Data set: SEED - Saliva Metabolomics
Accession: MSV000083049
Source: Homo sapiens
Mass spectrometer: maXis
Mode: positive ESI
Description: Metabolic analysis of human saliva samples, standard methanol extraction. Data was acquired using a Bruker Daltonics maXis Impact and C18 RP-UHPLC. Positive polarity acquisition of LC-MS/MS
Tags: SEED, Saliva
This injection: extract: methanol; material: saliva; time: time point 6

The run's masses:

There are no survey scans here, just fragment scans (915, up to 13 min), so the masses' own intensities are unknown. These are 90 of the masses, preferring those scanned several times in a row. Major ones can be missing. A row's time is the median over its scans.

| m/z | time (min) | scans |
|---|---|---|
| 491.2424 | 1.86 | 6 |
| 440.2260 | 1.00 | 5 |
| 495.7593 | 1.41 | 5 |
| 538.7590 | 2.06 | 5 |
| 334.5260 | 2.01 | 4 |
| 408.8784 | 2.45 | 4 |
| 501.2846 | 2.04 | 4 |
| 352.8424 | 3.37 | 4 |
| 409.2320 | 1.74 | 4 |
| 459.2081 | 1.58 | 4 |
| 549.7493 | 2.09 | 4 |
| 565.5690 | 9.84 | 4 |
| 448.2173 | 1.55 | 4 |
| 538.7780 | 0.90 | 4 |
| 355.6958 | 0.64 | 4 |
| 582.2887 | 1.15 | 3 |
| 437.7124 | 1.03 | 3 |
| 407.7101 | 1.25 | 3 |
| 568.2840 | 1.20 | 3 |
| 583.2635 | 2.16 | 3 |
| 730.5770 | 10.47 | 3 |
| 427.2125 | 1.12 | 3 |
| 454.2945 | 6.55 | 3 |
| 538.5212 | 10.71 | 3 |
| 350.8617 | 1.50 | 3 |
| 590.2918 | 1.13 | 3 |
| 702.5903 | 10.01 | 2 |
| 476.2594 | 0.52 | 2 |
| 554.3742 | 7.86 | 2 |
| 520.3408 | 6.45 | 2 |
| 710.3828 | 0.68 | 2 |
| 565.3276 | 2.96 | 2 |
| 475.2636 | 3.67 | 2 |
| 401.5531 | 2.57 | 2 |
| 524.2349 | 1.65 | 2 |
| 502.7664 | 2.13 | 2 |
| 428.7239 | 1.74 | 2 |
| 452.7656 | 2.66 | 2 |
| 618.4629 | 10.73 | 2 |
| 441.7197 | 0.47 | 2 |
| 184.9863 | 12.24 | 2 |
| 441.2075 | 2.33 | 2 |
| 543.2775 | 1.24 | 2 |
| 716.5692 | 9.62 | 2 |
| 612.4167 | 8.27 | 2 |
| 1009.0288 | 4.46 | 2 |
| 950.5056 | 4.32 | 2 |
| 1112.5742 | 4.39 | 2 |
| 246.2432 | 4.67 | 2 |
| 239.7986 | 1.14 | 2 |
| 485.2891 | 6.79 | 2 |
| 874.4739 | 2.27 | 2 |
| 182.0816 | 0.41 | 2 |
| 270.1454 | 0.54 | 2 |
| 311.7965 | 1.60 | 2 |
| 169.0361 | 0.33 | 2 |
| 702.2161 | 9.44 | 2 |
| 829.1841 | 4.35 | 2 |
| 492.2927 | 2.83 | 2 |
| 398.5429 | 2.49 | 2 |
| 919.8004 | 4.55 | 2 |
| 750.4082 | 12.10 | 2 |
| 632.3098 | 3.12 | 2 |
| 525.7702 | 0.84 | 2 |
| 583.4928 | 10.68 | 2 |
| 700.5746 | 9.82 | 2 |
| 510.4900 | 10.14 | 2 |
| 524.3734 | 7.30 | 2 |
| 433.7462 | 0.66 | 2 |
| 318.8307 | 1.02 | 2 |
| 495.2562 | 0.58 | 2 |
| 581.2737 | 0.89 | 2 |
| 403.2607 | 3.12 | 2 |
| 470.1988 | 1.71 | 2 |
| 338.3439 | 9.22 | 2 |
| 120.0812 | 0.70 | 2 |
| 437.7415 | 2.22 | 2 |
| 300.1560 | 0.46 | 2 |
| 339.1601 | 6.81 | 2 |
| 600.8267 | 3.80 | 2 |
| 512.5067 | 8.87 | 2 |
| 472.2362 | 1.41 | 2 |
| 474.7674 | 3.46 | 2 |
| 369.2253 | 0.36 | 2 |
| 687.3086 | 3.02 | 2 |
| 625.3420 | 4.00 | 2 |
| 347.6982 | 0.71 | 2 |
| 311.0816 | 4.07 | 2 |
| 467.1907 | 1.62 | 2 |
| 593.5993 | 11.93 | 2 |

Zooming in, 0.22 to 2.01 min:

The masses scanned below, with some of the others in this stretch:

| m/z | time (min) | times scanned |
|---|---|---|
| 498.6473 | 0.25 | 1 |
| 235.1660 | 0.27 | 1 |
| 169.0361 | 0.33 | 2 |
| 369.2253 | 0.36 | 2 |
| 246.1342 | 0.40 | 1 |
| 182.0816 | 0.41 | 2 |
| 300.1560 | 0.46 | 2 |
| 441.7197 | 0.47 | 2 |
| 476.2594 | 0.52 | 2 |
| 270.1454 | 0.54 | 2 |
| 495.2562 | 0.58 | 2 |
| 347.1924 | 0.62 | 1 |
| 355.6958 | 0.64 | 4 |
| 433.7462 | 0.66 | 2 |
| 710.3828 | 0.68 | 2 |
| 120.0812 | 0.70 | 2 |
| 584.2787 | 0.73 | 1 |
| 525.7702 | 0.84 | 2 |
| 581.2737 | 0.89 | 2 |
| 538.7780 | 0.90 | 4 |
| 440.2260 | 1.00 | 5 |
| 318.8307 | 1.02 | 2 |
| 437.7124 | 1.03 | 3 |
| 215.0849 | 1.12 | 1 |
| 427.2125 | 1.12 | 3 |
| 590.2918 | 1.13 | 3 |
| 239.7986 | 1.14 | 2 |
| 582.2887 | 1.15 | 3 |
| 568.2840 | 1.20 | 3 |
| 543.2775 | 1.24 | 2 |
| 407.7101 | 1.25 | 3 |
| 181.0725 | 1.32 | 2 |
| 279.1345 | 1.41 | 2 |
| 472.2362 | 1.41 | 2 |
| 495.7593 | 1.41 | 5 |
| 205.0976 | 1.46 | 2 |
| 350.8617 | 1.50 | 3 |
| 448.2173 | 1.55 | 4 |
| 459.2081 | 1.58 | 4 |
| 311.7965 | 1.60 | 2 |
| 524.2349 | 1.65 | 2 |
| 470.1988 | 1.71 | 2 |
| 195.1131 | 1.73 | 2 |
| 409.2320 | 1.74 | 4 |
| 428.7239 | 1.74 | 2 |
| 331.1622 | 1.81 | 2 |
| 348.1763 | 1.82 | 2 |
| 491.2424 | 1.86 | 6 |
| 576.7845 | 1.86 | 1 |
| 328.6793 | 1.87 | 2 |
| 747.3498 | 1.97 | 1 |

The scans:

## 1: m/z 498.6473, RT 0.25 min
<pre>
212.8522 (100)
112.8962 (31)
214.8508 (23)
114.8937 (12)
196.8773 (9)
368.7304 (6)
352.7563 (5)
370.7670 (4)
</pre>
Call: Reads as inorganic or metal-containing ion. Confidence 0.80.

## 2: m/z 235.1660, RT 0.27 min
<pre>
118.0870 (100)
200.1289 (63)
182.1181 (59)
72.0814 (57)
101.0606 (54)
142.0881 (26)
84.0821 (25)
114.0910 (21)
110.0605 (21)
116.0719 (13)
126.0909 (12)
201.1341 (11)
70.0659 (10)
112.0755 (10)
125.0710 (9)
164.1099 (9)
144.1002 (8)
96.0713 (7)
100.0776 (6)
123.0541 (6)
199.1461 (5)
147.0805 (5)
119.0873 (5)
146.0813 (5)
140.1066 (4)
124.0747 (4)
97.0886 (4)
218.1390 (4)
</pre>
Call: The ion is C10H23N2O4+. Confidence 0.99.
Fragment ions:
  70.0659: C4H8N+
  72.0814: C4H10N+
  84.0821: C5H10N+
  101.0606: C5H9O2+
  110.0605: C6H8NO+
  112.0755: C6H10NO+
  116.0719: C5H10NO2+
  118.0870: C5H12NO2+
  125.0710: C6H9N2O+
  146.0813: C6H12NO3+ loss of C4H11NO
  182.1181: C10H16NO2+ loss of 2 H2O + NH3
  199.1461: C10H19N2O2+ loss of 2 H2O
  200.1289: C10H18NO3+ loss of H2O + NH3
  218.1390: C10H20NO4+ loss of NH3

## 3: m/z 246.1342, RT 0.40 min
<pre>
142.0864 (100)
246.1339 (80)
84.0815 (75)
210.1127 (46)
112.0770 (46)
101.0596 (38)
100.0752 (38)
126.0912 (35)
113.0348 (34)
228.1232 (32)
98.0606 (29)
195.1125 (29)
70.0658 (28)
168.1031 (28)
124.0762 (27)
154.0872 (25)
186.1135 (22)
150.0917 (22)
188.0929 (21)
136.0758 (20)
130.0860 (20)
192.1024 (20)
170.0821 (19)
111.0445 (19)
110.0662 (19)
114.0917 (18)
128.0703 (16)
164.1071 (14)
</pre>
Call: The ion is C11H20NO5+. Confidence 0.98.
Fragment ions:
  70.0658: C4H8N+
  84.0815: C5H10N+
  98.0606: C5H8NO+
  101.0596: C5H9O2+
  111.0445: C6H7O2+
  112.0770: C6H10NO+
  114.0917: C6H12NO+
  124.0762: C7H10NO+
  126.0912: C7H12NO+
  136.0758: C8H10NO+
  142.0864: C7H12NO2+
  150.0917: C9H12NO+
  154.0872: C8H12NO2+ loss of C3H8O3
  164.1071: C10H14NO+
  168.1031: C9H14NO2+ loss of C2H6O3
  170.0821: C8H12NO3+ loss of C3H8O2
  186.1135: C9H16NO3+ loss of C2H4O2
  188.0929: C8H14NO4+ loss of C3H6O
  192.1024: C11H14NO2+ loss of 3 H2O
  210.1127: C11H16NO3+ loss of 2 H2O
  228.1232: C11H18NO4+ loss of H2O
  246.1339: C11H20NO5+ precursor

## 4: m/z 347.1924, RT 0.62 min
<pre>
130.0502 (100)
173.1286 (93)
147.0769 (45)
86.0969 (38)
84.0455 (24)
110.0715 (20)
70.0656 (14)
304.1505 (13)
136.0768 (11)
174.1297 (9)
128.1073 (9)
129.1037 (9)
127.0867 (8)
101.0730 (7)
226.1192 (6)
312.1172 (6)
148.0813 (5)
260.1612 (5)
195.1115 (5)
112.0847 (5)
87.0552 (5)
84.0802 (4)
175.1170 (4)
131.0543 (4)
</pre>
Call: Ion C14H27N4O6+, likely [M+H]+ of C14H26N4O6; structure open. Confidence 0.96.
Fragment ions:
  70.0656: C4H8N+
  84.0455: C4H6NO+
  86.0969: C5H12N+
  87.0552: C3H7N2O+
  110.0715: C5H8N3+
  127.0867: C6H11N2O+
  128.1073: C7H14NO+
  129.1037: C6H13N2O+
  130.0502: C5H8NO3+
  136.0768: C8H10NO+
  147.0769: C5H11N2O3+
  173.1286: C8H17N2O2+
  226.1192: C10H16N3O3+
  260.1612: C11H22N3O4+ loss of C3H5NO2
  304.1505: C12H22N3O6+ loss of C2H5N

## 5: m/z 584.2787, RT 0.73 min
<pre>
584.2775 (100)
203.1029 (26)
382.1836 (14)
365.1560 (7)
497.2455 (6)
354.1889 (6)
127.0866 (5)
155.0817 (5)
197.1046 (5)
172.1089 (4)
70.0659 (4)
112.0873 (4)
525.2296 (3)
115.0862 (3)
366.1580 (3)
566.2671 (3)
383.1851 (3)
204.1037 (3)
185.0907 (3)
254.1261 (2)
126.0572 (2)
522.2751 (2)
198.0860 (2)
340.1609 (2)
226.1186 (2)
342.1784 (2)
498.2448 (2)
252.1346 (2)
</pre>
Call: Ion C27H35FN9O5+; neutral C27H34FN9O5, RDBE 15; structure open.
Fragment ions:
  70.0659: C4H8N+
  112.0873: C5H10N3+
  126.0572: C3H9FNO3+
  127.0866: C6H11N2O+
  172.1089: C7H14N3O2+
  342.1784: C14H24N5O5+
  522.2751: C26H33FN9O2+ loss of CH2O3
  525.2296: C26H30FN6O5+ loss of CH5N3
  566.2671: C27H33FN9O4+ loss of H2O
  584.2775: C27H35FN9O5+ precursor

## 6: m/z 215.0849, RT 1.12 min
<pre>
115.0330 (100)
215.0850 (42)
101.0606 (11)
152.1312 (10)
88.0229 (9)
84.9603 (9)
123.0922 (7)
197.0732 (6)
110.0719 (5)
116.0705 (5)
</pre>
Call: Tentative composition C9H15N2O2S+. Confidence 0.70.
Possible structures for C9H14N2O2S [M+H]+ (probability):
  4-[(4-methyl-1,3-thiazol-2-yl)amino]pentanoic acid, Cc1csc(NC(C)CCC(=O)O)n1, p=0.16
  none of these, p=0.84
Fragment ions:
  88.0229: C3H6NS+
  101.0606: C5H9O2+
  115.0330: C4H7N2S+
  116.0705: C5H10NO2+ loss of C4H5NS
  123.0922: C7H11N2+ loss of C2H4O2S
  215.0850: C9H15N2O2S+ precursor

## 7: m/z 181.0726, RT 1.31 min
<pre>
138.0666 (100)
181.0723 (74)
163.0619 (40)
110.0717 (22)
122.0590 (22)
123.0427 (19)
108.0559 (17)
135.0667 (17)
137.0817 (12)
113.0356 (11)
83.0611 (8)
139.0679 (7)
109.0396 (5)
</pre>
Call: C7H8N4O2, seen as [M+H]+. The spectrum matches Theobromine, Cn1cnc2c1c(=O)[nH]c(=O)n2C (MSI level 2). Belongs to Organoheterocyclic compounds > Imidazopyrimidines.
Fragment ions:
  83.0611: C4H7N2+ loss of C3H2N2O2
  108.0559: C5H6N3+ loss of C2H3NO2
  109.0396: C5H5N2O+ loss of C2H4N2O
  110.0717: C5H8N3+ loss of C2HNO2
  113.0356: C4H5N2O2+ loss of C3H4N2
  122.0590: C5H6N4+•
  123.0427: C5H5N3O+•
  135.0667: C6H7N4+ loss of CH2O2
  138.0666: C6H8N3O+ loss of HNCO
  163.0619: C7H7N4O+ loss of H2O
  181.0723: C7H9N4O2+ precursor

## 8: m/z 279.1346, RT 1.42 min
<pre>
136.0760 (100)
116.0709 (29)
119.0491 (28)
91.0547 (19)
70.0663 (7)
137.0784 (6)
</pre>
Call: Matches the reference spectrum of tyrosyl-proline. Formula C14H18N2O4, ion [M+H]+, structure NC(Cc1ccc(O)cc1)C(=O)N1CCCC1C(=O)O. (Organic acids and derivatives / Carboxylic acids and derivatives).
Fragment ions:
  70.0663: C4H8N+ pyrrolinium (proline/pyrrolidine immonium)
  91.0547: C7H7+ benzyl/tropylium
  116.0709: C5H10NO2+
  119.0491: C8H7O+
  136.0760: C8H10NO+ tyrosine immonium

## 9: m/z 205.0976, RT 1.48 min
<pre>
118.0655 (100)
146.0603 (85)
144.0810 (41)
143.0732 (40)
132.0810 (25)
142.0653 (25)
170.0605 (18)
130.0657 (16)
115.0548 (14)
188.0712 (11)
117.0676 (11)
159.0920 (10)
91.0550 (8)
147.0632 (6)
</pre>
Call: [M+H]+ of Tryptophan (C11H12N2O2); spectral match. NC(Cc1c[nH]c2ccccc12)C(=O)O. Class: Indoles and derivatives.
Fragment ions:
  91.0550: C7H7+
  115.0548: C9H7+ loss of C2H6N2O2
  118.0655: C8H8N+ loss of C3H5NO2
  130.0657: C9H8N+ indolylmethyl (quinolinium)
  132.0810: C9H10N+ loss of C2H3NO2
  142.0653: C10H8N+ loss of CH5NO2
  143.0732: C10H9N+•
  144.0810: C10H10N+ loss of CH3NO2
  146.0603: C9H8NO+ loss of C2H5NO
  159.0920: C10H11N2+ tryptophan immonium
  170.0605: C11H8NO+ loss of H2O + NH3
  188.0712: C11H10NO2+ loss of NH3

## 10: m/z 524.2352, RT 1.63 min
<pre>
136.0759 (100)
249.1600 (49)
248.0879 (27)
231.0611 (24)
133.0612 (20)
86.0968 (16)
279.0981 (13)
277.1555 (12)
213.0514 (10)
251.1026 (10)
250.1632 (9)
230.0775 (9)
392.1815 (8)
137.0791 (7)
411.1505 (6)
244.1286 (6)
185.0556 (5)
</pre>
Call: Ion C23H34N5O9+, likely [M+H]+ of C23H33N5O9; structure open. Confidence 1.00. Class: Polypeptides.
Fragment ions:
  86.0968: C5H12N+
  133.0612: C4H9N2O3+
  136.0759: C8H10NO+
  213.0514: C8H9N2O5+
  230.0775: C8H12N3O5+
  248.0879: C8H14N3O6+
  277.1555: C15H21N2O3+

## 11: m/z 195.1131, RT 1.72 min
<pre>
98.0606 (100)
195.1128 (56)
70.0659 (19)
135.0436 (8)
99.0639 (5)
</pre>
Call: The ion is C10H15N2O2+. May be an in-source fragment. Confidence 1.00.
Fragment ions:
  70.0659: C4H8N+
  98.0606: C5H8NO+ loss of C5H7NO
  195.1128: C10H15N2O2+ precursor

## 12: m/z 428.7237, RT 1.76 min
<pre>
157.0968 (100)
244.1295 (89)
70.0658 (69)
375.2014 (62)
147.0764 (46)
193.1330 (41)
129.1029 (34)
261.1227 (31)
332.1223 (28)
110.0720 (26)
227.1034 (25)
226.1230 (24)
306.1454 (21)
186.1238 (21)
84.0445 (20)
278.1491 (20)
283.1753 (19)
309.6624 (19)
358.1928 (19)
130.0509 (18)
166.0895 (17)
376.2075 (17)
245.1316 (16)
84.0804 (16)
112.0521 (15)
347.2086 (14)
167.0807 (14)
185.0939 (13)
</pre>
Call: Small ions: 130.0509 C5H8NO3+, 84.0804 C5H10N+, 84.0445 C4H6NO+, 70.0658 C4H8N+. Often a marker: 84.0804 (lysine or pipecolate immonium), 84.0445 (glutamate or glutamine fragment), 70.0658 (proline immonium); isomers are possible.

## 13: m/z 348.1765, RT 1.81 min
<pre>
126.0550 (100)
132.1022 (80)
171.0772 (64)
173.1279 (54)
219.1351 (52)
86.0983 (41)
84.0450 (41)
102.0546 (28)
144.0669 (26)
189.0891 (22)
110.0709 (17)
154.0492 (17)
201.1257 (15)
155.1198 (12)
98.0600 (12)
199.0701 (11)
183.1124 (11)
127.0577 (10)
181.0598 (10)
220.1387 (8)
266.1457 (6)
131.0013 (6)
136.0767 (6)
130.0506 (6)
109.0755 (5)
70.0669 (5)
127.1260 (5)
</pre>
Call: Ion C14H26N3O7+, likely [M+H]+ of C14H25N3O7; structure open. Confidence 0.98. Class: Polypeptides.
Possible structures for C14H25N3O7 [M+H]+ (probability):
  Glu-Ser-Leu, CC(C)CC(NC(=O)C(CO)NC(=O)C(N)CCC(=O)O)C(=O)O, p=0.10
  Glu-Ser-Ile, CCC(C)C(NC(=O)C(CO)NC(=O)C(N)CCC(=O)O)C(=O)O, p=0.04
  none of these, p=0.86
Fragment ions:
  84.0450: C4H6NO+
  98.0600: C5H8NO+
  102.0546: C4H8NO2+
  126.0550: C6H8NO2+
  130.0506: C5H8NO3+
  132.1022: C6H14NO2+
  136.0767: C8H10NO+
  144.0669: C6H10NO3+
  155.1198: C8H15N2O+
  171.0772: C7H11N2O3+
  189.0891: C7H13N2O4+
  201.1257: C9H17N2O3+
  219.1351: C9H19N2O4+

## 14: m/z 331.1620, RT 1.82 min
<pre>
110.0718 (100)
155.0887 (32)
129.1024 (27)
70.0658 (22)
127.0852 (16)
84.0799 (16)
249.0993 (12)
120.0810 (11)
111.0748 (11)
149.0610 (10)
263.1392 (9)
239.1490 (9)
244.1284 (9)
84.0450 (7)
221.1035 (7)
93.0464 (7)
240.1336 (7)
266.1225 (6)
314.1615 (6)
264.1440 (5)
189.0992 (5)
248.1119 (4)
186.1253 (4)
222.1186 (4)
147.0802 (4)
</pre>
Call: Small ions: 120.0810 C8H10N+, 110.0718 C5H8N3+, 84.0450 C4H6NO+, 70.0658 C4H8N+. Often a marker: 110.0718 (histidine immonium), 70.0658 (proline immonium); isomers are possible.

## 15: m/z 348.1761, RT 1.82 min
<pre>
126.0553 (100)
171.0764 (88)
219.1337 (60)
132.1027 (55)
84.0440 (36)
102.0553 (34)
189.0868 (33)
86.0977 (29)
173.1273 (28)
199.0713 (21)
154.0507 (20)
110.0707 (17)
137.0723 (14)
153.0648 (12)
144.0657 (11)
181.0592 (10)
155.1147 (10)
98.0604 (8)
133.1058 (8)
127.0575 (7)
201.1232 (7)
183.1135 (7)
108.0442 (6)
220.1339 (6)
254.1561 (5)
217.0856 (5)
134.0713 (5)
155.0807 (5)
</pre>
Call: Ion C14H26N3O7+, likely [M+H]+ of C14H25N3O7; structure open. Confidence 0.97. Class: Polypeptides.
Possible structures for C14H25N3O7 [M+H]+ (probability):
  Glu-Ser-Leu, CC(C)CC(NC(=O)C(CO)NC(=O)C(N)CCC(=O)O)C(=O)O, p=0.10
  Glu-Ser-Ile, CCC(C)C(NC(=O)C(CO)NC(=O)C(N)CCC(=O)O)C(=O)O, p=0.04
  none of these, p=0.86
Fragment ions:
  84.0440: C4H6NO+
  86.0977: C5H12N+
  98.0604: C5H8NO+
  102.0553: C4H8NO2+
  108.0442: C6H6NO+
  126.0553: C6H8NO2+
  132.1027: C6H14NO2+
  134.0713: C7H8N3+
  137.0723: C7H9N2O+
  144.0657: C6H10NO3+
  154.0507: C7H8NO3+
  183.1135: C9H15N2O2+
  220.1339: C13H18NO2+

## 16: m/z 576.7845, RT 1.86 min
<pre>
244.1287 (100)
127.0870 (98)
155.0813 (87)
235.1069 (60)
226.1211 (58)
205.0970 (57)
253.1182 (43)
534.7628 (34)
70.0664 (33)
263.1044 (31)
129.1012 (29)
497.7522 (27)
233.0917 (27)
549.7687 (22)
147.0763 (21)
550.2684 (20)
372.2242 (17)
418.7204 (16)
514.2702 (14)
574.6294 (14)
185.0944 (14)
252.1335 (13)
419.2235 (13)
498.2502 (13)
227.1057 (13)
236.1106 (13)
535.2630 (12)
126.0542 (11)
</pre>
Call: Small ions: 70.0664 C4H8N+. Often a marker: 70.0664 (proline immonium); isomers are possible.

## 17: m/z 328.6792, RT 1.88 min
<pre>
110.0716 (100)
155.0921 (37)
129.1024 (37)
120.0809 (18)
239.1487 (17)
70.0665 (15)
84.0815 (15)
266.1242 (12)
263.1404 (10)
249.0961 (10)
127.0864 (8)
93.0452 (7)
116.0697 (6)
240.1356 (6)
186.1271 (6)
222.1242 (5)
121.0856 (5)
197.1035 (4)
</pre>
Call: Small ions: 120.0809 C8H10N+, 110.0716 C5H8N3+, 93.0452 C5H5N2+, 84.0815 C5H10N+, 70.0665 C4H8N+. Often a marker: 120.0809 (phenylalanine immonium), 110.0716 (histidine immonium), 70.0665 (proline immonium); isomers are possible.

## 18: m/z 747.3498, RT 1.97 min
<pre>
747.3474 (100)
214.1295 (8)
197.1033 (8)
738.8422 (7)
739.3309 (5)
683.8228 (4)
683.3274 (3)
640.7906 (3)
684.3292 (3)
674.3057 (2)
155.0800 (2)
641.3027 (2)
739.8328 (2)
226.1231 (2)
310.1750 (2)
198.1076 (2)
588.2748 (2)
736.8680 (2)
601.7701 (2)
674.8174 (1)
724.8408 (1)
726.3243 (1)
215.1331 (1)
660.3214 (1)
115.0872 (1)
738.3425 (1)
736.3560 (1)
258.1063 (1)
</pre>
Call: Small ions: 115.0872 C5H11N2O+.

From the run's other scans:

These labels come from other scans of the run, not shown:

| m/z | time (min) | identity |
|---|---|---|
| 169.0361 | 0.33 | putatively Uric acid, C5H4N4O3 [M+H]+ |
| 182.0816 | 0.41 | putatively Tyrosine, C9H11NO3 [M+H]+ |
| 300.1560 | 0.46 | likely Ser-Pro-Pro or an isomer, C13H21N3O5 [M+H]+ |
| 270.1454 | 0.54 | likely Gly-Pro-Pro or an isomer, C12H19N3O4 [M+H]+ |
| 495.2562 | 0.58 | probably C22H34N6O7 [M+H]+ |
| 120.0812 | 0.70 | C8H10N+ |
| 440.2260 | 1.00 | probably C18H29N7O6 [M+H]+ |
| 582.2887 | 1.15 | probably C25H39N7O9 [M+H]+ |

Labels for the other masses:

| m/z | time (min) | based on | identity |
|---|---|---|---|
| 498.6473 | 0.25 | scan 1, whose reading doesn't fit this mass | unknown |
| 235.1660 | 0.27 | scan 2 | C10H23N2O4+ |
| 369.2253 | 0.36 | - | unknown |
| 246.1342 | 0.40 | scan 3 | C11H20NO5+ |
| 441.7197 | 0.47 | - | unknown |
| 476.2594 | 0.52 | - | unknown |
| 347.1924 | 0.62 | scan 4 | probably C14H26N4O6 [M+H]+ |
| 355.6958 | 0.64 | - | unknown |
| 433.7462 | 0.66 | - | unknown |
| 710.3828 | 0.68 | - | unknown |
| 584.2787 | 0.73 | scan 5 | C27H35FN9O5+ |
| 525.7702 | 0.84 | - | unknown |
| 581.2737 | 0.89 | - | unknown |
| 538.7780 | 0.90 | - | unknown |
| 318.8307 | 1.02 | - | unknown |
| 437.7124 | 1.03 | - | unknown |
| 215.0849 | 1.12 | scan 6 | tentatively C9H15N2O2S+ |
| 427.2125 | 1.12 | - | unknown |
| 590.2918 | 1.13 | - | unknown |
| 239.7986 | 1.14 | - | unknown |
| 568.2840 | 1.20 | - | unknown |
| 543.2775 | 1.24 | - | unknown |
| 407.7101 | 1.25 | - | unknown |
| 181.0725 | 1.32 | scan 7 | putatively Theobromine, C7H8N4O2 [M+H]+ |
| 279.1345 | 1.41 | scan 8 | putatively tyrosyl-proline, C14H18N2O4 [M+H]+ |
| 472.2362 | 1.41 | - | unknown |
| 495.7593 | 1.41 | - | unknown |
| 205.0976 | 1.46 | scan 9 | putatively Tryptophan, C11H12N2O2 [M+H]+ |
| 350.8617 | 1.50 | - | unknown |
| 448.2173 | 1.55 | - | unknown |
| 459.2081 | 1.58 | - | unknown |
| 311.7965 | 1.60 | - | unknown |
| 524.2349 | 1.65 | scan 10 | probably C23H33N5O9 [M+H]+ |
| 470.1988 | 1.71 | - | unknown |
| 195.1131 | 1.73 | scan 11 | C10H15N2O2+ |
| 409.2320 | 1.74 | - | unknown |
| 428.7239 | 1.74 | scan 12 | unknown |
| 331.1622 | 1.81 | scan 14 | unknown |
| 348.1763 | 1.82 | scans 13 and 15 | probably C14H25N3O7 [M+H]+ |
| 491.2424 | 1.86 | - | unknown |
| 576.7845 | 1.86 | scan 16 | unknown |
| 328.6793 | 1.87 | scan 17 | unknown |
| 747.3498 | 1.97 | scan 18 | unknown |